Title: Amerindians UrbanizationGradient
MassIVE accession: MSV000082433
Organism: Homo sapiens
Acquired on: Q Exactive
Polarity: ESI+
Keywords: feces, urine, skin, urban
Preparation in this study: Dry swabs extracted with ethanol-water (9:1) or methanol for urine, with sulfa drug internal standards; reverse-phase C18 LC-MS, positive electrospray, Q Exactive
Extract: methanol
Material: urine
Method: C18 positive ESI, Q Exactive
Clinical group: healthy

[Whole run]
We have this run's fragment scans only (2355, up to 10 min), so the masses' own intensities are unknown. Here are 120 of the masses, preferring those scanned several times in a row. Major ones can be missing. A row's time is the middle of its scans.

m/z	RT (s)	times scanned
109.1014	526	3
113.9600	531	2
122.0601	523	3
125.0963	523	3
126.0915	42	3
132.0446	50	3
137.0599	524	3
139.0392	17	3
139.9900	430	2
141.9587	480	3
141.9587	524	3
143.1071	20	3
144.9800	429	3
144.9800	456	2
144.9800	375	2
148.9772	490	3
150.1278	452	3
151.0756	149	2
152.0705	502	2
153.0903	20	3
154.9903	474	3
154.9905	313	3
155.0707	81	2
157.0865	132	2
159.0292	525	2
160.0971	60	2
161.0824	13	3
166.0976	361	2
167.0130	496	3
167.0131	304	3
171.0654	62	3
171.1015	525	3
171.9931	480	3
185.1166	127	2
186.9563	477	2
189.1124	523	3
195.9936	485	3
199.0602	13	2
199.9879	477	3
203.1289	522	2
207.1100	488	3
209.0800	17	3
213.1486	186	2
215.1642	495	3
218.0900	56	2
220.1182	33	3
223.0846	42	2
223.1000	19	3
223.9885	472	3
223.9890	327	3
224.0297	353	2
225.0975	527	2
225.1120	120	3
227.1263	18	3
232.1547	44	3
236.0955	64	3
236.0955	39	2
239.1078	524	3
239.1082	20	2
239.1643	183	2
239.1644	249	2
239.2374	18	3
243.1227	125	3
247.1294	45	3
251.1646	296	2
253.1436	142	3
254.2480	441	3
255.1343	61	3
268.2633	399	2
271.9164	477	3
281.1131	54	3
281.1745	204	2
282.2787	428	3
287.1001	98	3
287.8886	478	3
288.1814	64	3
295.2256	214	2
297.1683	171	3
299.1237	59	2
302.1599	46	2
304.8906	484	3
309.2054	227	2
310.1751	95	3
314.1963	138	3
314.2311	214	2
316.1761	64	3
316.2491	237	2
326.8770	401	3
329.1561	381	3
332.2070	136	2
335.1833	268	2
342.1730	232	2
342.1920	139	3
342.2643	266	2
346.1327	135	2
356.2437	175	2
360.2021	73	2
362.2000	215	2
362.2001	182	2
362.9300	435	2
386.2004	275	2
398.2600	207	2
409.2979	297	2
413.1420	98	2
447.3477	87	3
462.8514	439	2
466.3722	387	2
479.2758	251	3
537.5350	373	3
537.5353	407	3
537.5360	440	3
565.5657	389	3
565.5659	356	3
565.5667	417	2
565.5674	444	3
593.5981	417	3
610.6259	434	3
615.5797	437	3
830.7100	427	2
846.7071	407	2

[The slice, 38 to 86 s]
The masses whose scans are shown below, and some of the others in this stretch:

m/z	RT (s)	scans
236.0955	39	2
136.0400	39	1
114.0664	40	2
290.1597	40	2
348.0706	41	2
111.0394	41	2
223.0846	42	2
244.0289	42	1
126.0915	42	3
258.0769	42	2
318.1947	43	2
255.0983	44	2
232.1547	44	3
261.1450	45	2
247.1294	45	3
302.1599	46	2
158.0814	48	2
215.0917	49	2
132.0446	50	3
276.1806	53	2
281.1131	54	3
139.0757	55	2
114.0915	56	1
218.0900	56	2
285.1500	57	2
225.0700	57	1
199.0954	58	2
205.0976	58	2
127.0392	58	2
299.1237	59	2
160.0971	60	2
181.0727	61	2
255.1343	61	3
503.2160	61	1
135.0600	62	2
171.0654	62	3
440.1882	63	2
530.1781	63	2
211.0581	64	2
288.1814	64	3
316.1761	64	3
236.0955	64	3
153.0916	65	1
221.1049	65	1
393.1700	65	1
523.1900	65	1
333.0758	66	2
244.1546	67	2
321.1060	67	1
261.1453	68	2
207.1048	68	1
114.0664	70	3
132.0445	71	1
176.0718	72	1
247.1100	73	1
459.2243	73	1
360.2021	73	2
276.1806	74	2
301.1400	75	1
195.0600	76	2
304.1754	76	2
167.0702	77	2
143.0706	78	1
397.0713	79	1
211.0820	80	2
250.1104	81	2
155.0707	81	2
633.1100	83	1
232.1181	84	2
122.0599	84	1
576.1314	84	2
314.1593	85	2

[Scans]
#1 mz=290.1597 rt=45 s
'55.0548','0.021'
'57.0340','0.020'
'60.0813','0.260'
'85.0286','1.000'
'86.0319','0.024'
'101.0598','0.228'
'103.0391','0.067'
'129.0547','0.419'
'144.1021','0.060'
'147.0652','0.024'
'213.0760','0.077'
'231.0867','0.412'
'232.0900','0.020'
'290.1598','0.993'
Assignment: Tentatively the lipid CAR 6:1;O2 (C13H23NO6, [M+H]+).
Peaks: 290.1598 precursor; 231.0867 C10H15O6+ (loss of C3H9N); 213.0760 C10H13O5+; 144.1021 C7H14NO2+; 129.0547 C6H9O3+; 103.0391 C4H7O3+; 101.0598 C5H9O2+; 85.0286 C4H5O2+; 60.0813 C3H10N+

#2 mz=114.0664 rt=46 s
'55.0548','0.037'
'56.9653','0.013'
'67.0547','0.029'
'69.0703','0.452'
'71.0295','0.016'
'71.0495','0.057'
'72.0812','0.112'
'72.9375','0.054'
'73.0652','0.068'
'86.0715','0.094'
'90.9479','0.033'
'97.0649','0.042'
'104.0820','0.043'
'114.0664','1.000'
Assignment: Best ion formula, uncertain: C4H8N3O+. A better scan would help confirm this.

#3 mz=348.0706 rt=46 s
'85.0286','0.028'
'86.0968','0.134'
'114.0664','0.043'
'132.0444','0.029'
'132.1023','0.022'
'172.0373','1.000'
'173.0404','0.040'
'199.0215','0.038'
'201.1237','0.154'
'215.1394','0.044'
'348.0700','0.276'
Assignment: Likely formula C14H15NO8 ([M+Na]+, ion C14H15NNaO8+).
Peaks: 348.0700 precursor; 172.0373 C8H7NNaO2+
Possible structures for C14H15NO8 [M+Na]+ (probability): Dihyroxy-1H-indole glucuronide I, O=C(O)C1OC(Oc2cc3[nH]ccc3cc2O)C(O)C(O)C1O (0.08); O=C1Nc2ccccc2C1OC1OC(C(=O)O)C(O)C(O)C1O (in silico) (0.05); other (0.87)

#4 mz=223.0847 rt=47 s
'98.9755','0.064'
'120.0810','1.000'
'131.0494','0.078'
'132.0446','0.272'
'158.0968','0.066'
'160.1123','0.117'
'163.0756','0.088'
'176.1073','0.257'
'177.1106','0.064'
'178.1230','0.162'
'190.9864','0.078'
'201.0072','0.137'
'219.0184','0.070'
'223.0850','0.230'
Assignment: Fragments with one fitting formula: 158.0968 C11H12N+, 120.0810 C8H10N+.

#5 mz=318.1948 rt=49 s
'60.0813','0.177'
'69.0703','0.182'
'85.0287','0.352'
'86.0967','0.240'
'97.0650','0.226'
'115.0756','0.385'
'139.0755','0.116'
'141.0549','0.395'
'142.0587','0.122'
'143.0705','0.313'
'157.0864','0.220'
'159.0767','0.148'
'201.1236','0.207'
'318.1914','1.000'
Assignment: Fragments with one fitting formula: 115.0756 C6H11O2+, 97.0650 C6H9O+, 86.0967 C5H12N+, 85.0287 C4H5O2+, 69.0703 C5H9+, 60.0813 C3H10N+.

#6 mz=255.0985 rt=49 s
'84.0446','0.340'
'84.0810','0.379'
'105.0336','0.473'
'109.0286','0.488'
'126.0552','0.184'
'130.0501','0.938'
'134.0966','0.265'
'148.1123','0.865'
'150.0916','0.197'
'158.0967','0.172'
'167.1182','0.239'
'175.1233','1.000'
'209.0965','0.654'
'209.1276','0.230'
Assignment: Best ion formula, uncertain: C11H15N2O5+. A better scan would help confirm this.
Peaks: 167.1182 C9H15N2O+ (loss of C2O4); 150.0916 C9H12NO+; 148.1123 C10H14N+; 134.0966 C9H12N+; 130.0501 C5H8NO3+; 126.0552 C6H8NO2+; 109.0286 C6H5O2+; 105.0336 C7H5O+; 84.0810 C5H10N+; 84.0446 C4H6NO+

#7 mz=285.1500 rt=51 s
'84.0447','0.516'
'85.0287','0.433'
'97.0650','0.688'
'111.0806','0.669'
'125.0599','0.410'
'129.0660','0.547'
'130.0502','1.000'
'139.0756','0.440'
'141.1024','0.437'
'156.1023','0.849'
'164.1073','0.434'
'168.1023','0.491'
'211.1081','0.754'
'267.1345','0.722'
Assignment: Fragments with one fitting formula: 125.0599 C7H9O2+, 111.0806 C7H11O+, 97.0650 C6H9O+, 85.0287 C4H5O2+, 84.0447 C4H6NO+.

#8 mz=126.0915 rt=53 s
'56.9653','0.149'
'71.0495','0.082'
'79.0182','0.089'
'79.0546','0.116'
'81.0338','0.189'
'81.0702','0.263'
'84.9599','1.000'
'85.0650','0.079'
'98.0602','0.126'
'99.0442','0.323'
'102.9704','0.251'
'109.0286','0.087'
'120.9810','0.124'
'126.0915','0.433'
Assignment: Composition C7H12NO+; not identified further. Much of the strong signal is not assigned to this ion.

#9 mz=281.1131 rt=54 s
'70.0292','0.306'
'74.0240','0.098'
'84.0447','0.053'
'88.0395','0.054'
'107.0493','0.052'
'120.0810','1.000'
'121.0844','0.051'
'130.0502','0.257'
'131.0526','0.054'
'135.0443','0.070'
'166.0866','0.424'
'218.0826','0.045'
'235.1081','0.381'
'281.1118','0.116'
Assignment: [M+H]+ of C13H16N2O5; best candidate, uncertain: beta-aspartyl-phenylalanine, NC(CC(=O)NC(Cc1ccccc1)C(=O)O)C(=O)O.
Peaks: 281.1118 precursor; 235.1081 C12H15N2O3+ (loss of CH2O2); 218.0826 C12H12NO3+ (loss of CH5NO2); 166.0866 C9H12NO2+; 135.0443 C8H7O2+; 130.0502 C5H8NO3+; 120.0810 C8H10N+; 107.0493 C7H7O+; 88.0395 C3H6NO2+; 84.0447 C4H6NO+; 74.0240 C2H4NO2+; 70.0292 C3H4NO+
Possible structures for C13H16N2O5 [M+H]+ (probability): beta-aspartyl-phenylalanine, NC(CC(=O)NC(Cc1ccccc1)C(=O)O)C(=O)O (0.59); Asp-Phe, NC(CC(=O)O)C(=O)NC(Cc1ccccc1)C(=O)O (0.05); other (0.36)

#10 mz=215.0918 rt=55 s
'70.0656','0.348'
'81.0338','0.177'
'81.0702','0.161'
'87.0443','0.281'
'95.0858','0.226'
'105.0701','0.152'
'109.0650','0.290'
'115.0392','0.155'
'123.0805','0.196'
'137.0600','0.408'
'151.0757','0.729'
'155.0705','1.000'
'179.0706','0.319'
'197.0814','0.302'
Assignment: Precursor loses H2O to 197.0814, 2 H2O to 179.0706, C2H4O2 to 155.0705, CH2O2 + H2O to 151.0757. Fragments with one fitting formula: 155.0705 C8H11O3+, 115.0392 C5H7O3+, 109.0650 C7H9O+, 105.0701 C8H9+, 95.0858 C7H11+, 87.0443 C4H7O2+, 81.0702 C6H9+, 81.0338 C5H5O+, 70.0656 C4H8N+.

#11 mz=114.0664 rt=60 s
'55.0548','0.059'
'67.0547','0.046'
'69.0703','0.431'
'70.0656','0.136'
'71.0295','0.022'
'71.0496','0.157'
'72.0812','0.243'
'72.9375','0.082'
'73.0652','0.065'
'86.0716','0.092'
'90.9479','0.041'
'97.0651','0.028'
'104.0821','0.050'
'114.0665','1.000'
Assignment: Best ion formula, uncertain: C4H8N3O+. A better scan would help confirm this.

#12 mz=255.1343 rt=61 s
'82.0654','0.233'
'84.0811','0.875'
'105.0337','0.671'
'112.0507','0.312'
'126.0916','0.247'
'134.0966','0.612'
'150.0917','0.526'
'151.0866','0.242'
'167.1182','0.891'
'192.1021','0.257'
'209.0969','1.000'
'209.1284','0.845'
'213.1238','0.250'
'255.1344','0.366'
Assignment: Composition C12H19N2O4+; not identified further. Class: Carboxylic acids and derivatives.
Peaks: 255.1344 precursor; 213.1238 C10H17N2O3+ (loss of C2H2O); 209.1284 C11H17N2O2+ (loss of CH2O2); 192.1021 C11H14NO2+ (loss of CH5NO2); 167.1182 C9H15N2O+ (loss of C3H4O3); 151.0866 C8H11N2O+; 150.0917 C9H12NO+; 134.0966 C9H12N+; 126.0916 C7H12NO+; 105.0337 C7H5O+; 84.0811 C5H10N+; 82.0654 C5H8N+
Possible structures for C12H18N2O4 [M+H]+ (probability): Pyridosine, Cc1cc(=O)c(O)cn1CCCCC(N)C(=O)O (0.06); pyrraline, NC(CCCCn1c(C=O)ccc1CO)C(=O)O (0.04); 2-acetamido-6-(5-oxo-2H-pyrrol-1-yl)hexanoic acid, CC(=O)NC(CCCCN1CC=CC1=O)C(=O)O (0.04); other (0.86)

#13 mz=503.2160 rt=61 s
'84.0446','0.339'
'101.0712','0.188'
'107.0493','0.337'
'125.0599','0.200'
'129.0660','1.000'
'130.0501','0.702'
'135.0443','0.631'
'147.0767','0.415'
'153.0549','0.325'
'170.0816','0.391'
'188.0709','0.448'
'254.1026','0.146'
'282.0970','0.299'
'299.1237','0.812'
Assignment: Best ion formula, uncertain: C29H31N2O6+.
Peaks: 299.1237 C13H19N2O6+; 282.0970 C13H16NO6+; 254.1026 C12H16NO5+; 188.0709 C11H10NO2+; 170.0816 C8H12NO3+; 153.0549 C8H9O3+; 147.0767 C5H11N2O3+; 135.0443 C8H7O2+; 130.0501 C5H8NO3+; 129.0660 C5H9N2O2+; 125.0599 C7H9O2+; 107.0493 C7H7O+; 101.0712 C4H9N2O+; 84.0446 C4H6NO+

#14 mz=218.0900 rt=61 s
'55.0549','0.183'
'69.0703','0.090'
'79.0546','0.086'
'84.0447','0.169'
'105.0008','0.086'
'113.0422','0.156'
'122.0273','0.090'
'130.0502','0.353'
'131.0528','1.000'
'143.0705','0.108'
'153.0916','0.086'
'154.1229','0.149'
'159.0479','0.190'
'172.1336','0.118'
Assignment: Fragments with one fitting formula: 143.0705 C7H11O3+, 84.0447 C4H6NO+, 79.0546 C6H7+, 69.0703 C5H9+, 55.0549 C4H7+.

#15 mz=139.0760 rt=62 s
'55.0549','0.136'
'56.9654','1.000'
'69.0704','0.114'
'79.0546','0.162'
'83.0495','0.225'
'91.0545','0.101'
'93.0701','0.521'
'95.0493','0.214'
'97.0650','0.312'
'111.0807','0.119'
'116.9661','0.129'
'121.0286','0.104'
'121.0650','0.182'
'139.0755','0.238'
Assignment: Composition C8H11O2+; not identified further.
Peaks: 139.0755 precursor; 121.0650 C8H9O+ (loss of H2O); 111.0807 C7H11O+ (loss of CO); 97.0650 C6H9O+ (loss of C2H2O); 95.0493 C6H7O+ (loss of C2H4O); 93.0701 C7H9+ (loss of CH2O2); 91.0545 C7H7+ (loss of CH4O2); 83.0495 C5H7O+ (loss of C3H4O); 79.0546 C6H7+ (loss of C2H4O2); 69.0704 C5H9+ (loss of C3H2O2); 55.0549 C4H7+ (loss of C4H4O2)

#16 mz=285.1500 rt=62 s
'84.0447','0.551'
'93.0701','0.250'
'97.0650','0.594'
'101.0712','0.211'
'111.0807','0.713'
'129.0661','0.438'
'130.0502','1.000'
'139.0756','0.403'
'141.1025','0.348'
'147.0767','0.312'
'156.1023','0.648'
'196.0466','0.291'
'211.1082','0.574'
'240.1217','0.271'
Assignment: Fragments with one fitting formula: 111.0807 C7H11O+, 97.0650 C6H9O+, 93.0701 C7H9+, 84.0447 C4H6NO+.

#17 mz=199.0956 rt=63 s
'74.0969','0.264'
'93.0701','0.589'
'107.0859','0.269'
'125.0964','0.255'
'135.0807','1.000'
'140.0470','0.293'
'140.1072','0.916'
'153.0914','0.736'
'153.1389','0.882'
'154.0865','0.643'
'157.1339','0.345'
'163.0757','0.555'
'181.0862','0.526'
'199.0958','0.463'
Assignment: Best ion formula, uncertain: C10H15O4+.
Peaks: 199.0958 precursor; 181.0862 C10H13O3+ (loss of H2O); 163.0757 C10H11O2+ (loss of 2 H2O); 153.0914 C9H13O2+ (loss of CH2O2); 140.0470 C7H8O3+•; 135.0807 C9H11O+ (loss of CH2O2 + H2O); 125.0964 C8H13O+ (loss of C2H2O3); 107.0859 C8H11+ (loss of C2H4O4); 93.0701 C7H9+

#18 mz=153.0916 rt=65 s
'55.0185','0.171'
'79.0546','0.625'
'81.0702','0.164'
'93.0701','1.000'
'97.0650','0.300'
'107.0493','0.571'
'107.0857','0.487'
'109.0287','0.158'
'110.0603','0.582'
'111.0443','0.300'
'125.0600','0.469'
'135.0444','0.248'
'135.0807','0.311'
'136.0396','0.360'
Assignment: Best ion formula, uncertain: C9H13O2+. A better scan would help confirm this.
Peaks: 135.0807 C9H11O+ (loss of H2O); 125.0600 C7H9O2+ (loss of C2H4); 111.0443 C6H7O2+ (loss of C3H6); 109.0287 C6H5O2+ (loss of C3H8); 107.0857 C8H11+ (loss of CH2O2); 107.0493 C7H7O+ (loss of C2H6O); 97.0650 C6H9O+ (loss of C3H4O); 93.0701 C7H9+ (loss of C2H4O2); 81.0702 C6H9+ (loss of C3H4O2); 79.0546 C6H7+ (loss of C3H6O2); 55.0185 C3H3O+ (loss of C6H10O)

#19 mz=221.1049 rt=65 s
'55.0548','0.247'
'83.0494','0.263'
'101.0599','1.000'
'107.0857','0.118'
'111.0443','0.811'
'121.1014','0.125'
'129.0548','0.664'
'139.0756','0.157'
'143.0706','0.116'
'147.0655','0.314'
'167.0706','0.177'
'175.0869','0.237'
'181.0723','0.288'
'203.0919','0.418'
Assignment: Fragments with one fitting formula: 101.0599 C5H9O2+, 83.0494 C5H7O+, 55.0548 C4H7+.

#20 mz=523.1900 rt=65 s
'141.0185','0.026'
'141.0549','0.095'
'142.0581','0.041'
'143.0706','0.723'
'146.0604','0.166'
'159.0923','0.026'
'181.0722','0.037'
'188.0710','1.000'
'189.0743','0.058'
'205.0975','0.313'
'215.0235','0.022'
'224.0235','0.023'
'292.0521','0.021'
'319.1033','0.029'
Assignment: Tentative formulas, best first: C19H31N4O13+, score 0.12. Fragments with one fitting formula: 143.0706 C7H11O3+, 141.0549 C7H9O3+.

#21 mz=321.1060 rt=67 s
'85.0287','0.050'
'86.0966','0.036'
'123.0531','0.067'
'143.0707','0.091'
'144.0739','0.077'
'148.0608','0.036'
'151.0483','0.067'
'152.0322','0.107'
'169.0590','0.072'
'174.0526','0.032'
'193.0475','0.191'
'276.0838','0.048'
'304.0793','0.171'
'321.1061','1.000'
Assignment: Best ion formula, uncertain: C13H18N2NaO6+. Class: Carboxylic acids and derivatives.
Peaks: 321.1061 precursor; 304.0793 C13H15NNaO6+ (loss of NH3); 276.0838 C12H15NNaO5+ (loss of CH3NO); 193.0475 C8H10NaO4+; 174.0526 C8H9NNaO2+; 169.0590 C5H10N2NaO3+; 152.0322 C5H7NNaO3+; 151.0483 C5H8N2NaO2+; 148.0608 C5H10NO4+; 143.0707 C7H11O3+; 123.0531 C4H8N2NaO+; 86.0966 C5H12N+; 85.0287 C4H5O2+

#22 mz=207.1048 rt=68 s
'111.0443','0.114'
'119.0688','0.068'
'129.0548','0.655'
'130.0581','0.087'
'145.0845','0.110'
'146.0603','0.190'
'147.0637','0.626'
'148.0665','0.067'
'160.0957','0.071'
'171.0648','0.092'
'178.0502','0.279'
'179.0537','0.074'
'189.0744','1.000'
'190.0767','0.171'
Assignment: Best ion formula, uncertain: C8H16NO5+. The selected precursor is its M+1 isotope peak.

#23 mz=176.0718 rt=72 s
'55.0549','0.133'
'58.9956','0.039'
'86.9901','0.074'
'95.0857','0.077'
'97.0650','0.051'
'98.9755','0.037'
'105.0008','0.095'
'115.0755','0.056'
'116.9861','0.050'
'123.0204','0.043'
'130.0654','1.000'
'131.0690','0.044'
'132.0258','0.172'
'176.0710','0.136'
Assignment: Best ion formula, uncertain: C10H10NO2+. A better scan would help confirm this.
Peaks: 176.0710 precursor; 130.0654 C9H8N+ (loss of CH2O2); 55.0549 C4H7+

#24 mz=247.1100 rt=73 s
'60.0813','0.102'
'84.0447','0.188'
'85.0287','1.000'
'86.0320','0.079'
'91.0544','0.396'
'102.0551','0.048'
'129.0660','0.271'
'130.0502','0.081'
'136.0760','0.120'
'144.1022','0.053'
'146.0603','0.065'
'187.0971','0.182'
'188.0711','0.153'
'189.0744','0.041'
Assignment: Fragments with one fitting formula: 144.1022 C7H14NO2+, 136.0760 C8H10NO+, 130.0502 C5H8NO3+, 129.0660 C5H9N2O2+, 91.0544 C7H7+, 85.0287 C4H5O2+, 84.0447 C4H6NO+, 60.0813 C3H10N+.

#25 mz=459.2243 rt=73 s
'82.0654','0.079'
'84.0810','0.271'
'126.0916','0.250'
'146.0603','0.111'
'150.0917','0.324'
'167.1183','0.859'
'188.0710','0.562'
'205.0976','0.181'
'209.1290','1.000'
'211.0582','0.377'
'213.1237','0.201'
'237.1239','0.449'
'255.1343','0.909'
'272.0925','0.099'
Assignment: Best ion formula, uncertain: C23H31N4O6+.
Peaks: 272.0925 C15H14NO4+; 255.1343 C12H19N2O4+; 237.1239 C12H17N2O3+; 213.1237 C10H17N2O3+; 211.0582 C8H9N3O4+•; 209.1290 C11H17N2O2+; 205.0976 C11H13N2O2+; 188.0710 C11H10NO2+; 167.1183 C9H15N2O+; 150.0917 C9H12NO+; 146.0603 C9H8NO+; 126.0916 C7H12NO+; 84.0810 C5H10N+; 82.0654 C5H8N+

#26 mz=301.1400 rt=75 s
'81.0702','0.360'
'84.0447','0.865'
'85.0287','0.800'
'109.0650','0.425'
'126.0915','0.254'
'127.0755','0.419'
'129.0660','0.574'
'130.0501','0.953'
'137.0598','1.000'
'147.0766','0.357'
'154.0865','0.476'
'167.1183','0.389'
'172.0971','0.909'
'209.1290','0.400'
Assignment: Composition C13H21N2O6+; not identified further.
Peaks: 209.1290 C11H17N2O2+ (loss of C2H4O4); 172.0971 C8H14NO3+; 167.1183 C9H15N2O+; 154.0865 C8H12NO2+; 147.0766 C5H11N2O3+; 137.0598 C8H9O2+; 130.0501 C5H8NO3+; 129.0660 C5H9N2O2+; 127.0755 C7H11O2+; 126.0915 C7H12NO+; 109.0650 C7H9O+; 85.0287 C4H5O2+; 84.0447 C4H6NO+; 81.0702 C6H9+

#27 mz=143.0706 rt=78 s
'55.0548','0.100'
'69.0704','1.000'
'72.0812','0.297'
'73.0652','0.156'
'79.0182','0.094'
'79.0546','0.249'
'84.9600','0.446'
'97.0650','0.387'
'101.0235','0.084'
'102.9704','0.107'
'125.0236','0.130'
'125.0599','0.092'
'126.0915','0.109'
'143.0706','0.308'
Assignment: Composition C7H11O3+; not identified further.
Peaks: 143.0706 precursor; 125.0599 C7H9O2+ (loss of H2O); 101.0235 C4H5O3+ (loss of C3H6); 97.0650 C6H9O+ (loss of CH2O2); 79.0546 C6H7+ (loss of CH2O2 + H2O); 79.0182 C5H3O+; 73.0652 C4H9O+ (loss of C3H2O2); 69.0704 C5H9+ (loss of C2H2O3); 55.0548 C4H7+ (loss of C3H4O3)
Possible structures for C7H12O4 [M+H-H2O]+ (probability): pimelic acid, O=C(O)CCCCCC(=O)O (0.16); other (0.84)

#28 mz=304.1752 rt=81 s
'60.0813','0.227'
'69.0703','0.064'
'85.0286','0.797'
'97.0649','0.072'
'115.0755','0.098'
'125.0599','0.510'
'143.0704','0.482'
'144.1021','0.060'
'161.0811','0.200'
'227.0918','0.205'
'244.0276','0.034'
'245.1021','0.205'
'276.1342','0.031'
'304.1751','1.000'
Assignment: [M+H]+ of CAR 7:1;O2, C14H25NO6 (rule-based lipid annotation). Only the carbons, unsaturation and extra oxygens of the chain are known.
Peaks: 304.1751 precursor; 245.1021 C11H17O6+ (loss of C3H9N); 227.0918 C11H15O5+; 161.0811 C7H13O4+; 144.1021 C7H14NO2+; 143.0704 C7H11O3+; 125.0599 C7H9O2+; 115.0755 C6H11O2+; 97.0649 C6H9O+; 85.0286 C4H5O2+; 69.0703 C5H9+; 60.0813 C3H10N+

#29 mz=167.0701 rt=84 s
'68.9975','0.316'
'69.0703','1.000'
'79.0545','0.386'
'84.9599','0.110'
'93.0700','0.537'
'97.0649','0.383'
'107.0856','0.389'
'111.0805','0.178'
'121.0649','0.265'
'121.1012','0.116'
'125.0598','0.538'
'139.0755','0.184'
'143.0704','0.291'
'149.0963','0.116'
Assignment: Composition C9H11O3+; not identified further.
Peaks: 139.0755 C8H11O2+ (loss of CO); 125.0598 C7H9O2+ (loss of C2H2O); 121.0649 C8H9O+ (loss of CH2O2); 111.0805 C7H11O+ (loss of C2O2); 97.0649 C6H9O+ (loss of C3H2O2); 93.0700 C7H9+ (loss of C2H2O3); 79.0545 C6H7+ (loss of C3H4O3); 69.0703 C5H9+ (loss of C4H2O3); 68.9975 C3HO2+ (loss of C6H10O)

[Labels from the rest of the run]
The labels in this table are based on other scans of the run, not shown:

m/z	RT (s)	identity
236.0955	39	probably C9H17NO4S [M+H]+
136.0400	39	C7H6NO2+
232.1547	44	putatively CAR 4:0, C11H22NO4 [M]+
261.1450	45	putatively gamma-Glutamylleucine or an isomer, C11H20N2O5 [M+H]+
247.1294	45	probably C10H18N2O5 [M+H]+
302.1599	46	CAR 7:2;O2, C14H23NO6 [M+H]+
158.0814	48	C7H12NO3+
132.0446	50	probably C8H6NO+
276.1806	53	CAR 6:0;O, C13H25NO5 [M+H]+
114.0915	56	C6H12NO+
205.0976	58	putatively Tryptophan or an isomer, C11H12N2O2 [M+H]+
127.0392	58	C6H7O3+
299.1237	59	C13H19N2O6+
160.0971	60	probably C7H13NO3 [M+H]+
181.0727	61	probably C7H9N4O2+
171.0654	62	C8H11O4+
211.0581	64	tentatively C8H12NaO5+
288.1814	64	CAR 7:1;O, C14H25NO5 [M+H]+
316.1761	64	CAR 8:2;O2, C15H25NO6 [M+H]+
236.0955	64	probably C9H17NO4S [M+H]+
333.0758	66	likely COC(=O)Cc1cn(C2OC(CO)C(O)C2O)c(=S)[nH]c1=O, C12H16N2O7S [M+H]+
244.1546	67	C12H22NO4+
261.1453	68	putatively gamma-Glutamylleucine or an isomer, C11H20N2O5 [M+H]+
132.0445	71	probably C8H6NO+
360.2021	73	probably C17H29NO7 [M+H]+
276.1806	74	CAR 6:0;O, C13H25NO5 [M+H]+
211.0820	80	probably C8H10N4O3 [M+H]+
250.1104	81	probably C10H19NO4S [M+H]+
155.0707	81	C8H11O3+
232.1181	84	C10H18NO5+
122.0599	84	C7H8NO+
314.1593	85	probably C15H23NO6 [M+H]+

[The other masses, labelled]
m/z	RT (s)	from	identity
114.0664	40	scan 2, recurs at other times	tentatively C4H8N3O+ (perhaps background, or a peak's tail)
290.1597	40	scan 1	tentatively CAR 6:1;O2, C13H23NO6 [M+H]+
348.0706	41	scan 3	probably C14H15NO8 [M+Na]+
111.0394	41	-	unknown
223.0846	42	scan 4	unknown
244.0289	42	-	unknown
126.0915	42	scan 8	probably C7H12NO+ (the spectrum may be mixed)
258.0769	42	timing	probably [M+Na]+ of the molecule that gives 236.0955 (C9H17NO4S)
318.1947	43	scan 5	unknown
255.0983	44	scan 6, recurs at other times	tentatively C11H15N2O5+ (perhaps background, or a peak's tail)
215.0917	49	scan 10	unknown
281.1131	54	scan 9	tentatively beta-aspartyl-phenylalanine, C13H16N2O5 [M+H]+
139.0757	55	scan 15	C8H11O2+
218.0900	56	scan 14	unknown
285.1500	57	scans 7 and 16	unknown
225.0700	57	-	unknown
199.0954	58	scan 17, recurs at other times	tentatively C10H15O4+ (perhaps background, or a peak's tail)
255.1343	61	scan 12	C12H19N2O4+
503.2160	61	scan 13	tentatively C29H31N2O6+
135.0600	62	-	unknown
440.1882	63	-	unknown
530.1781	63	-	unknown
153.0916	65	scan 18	tentatively C9H13O2+
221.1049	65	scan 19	unknown
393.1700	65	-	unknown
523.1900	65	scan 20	unknown
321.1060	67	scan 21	tentatively C13H18N2NaO6+
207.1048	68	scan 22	perhaps an isotope peak of C8H16NO5+
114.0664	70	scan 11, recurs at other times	tentatively C4H8N3O+ (perhaps background, or a peak's tail)
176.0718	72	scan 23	tentatively C10H10NO2+
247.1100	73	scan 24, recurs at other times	unknown (perhaps background, or a peak's tail)
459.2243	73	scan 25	tentatively C23H31N4O6+
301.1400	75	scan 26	C13H21N2O6+
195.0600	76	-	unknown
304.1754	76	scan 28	CAR 7:1;O2, C14H25NO6 [M+H]+
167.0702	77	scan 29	C9H11O3+
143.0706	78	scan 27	C7H11O3+
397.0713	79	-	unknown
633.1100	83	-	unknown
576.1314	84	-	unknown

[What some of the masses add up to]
- At 39 s, 2 masses probably come from one molecule, C9H17NO4S: 236.0955 [M+H]+ and 258.0769 [M+Na]+.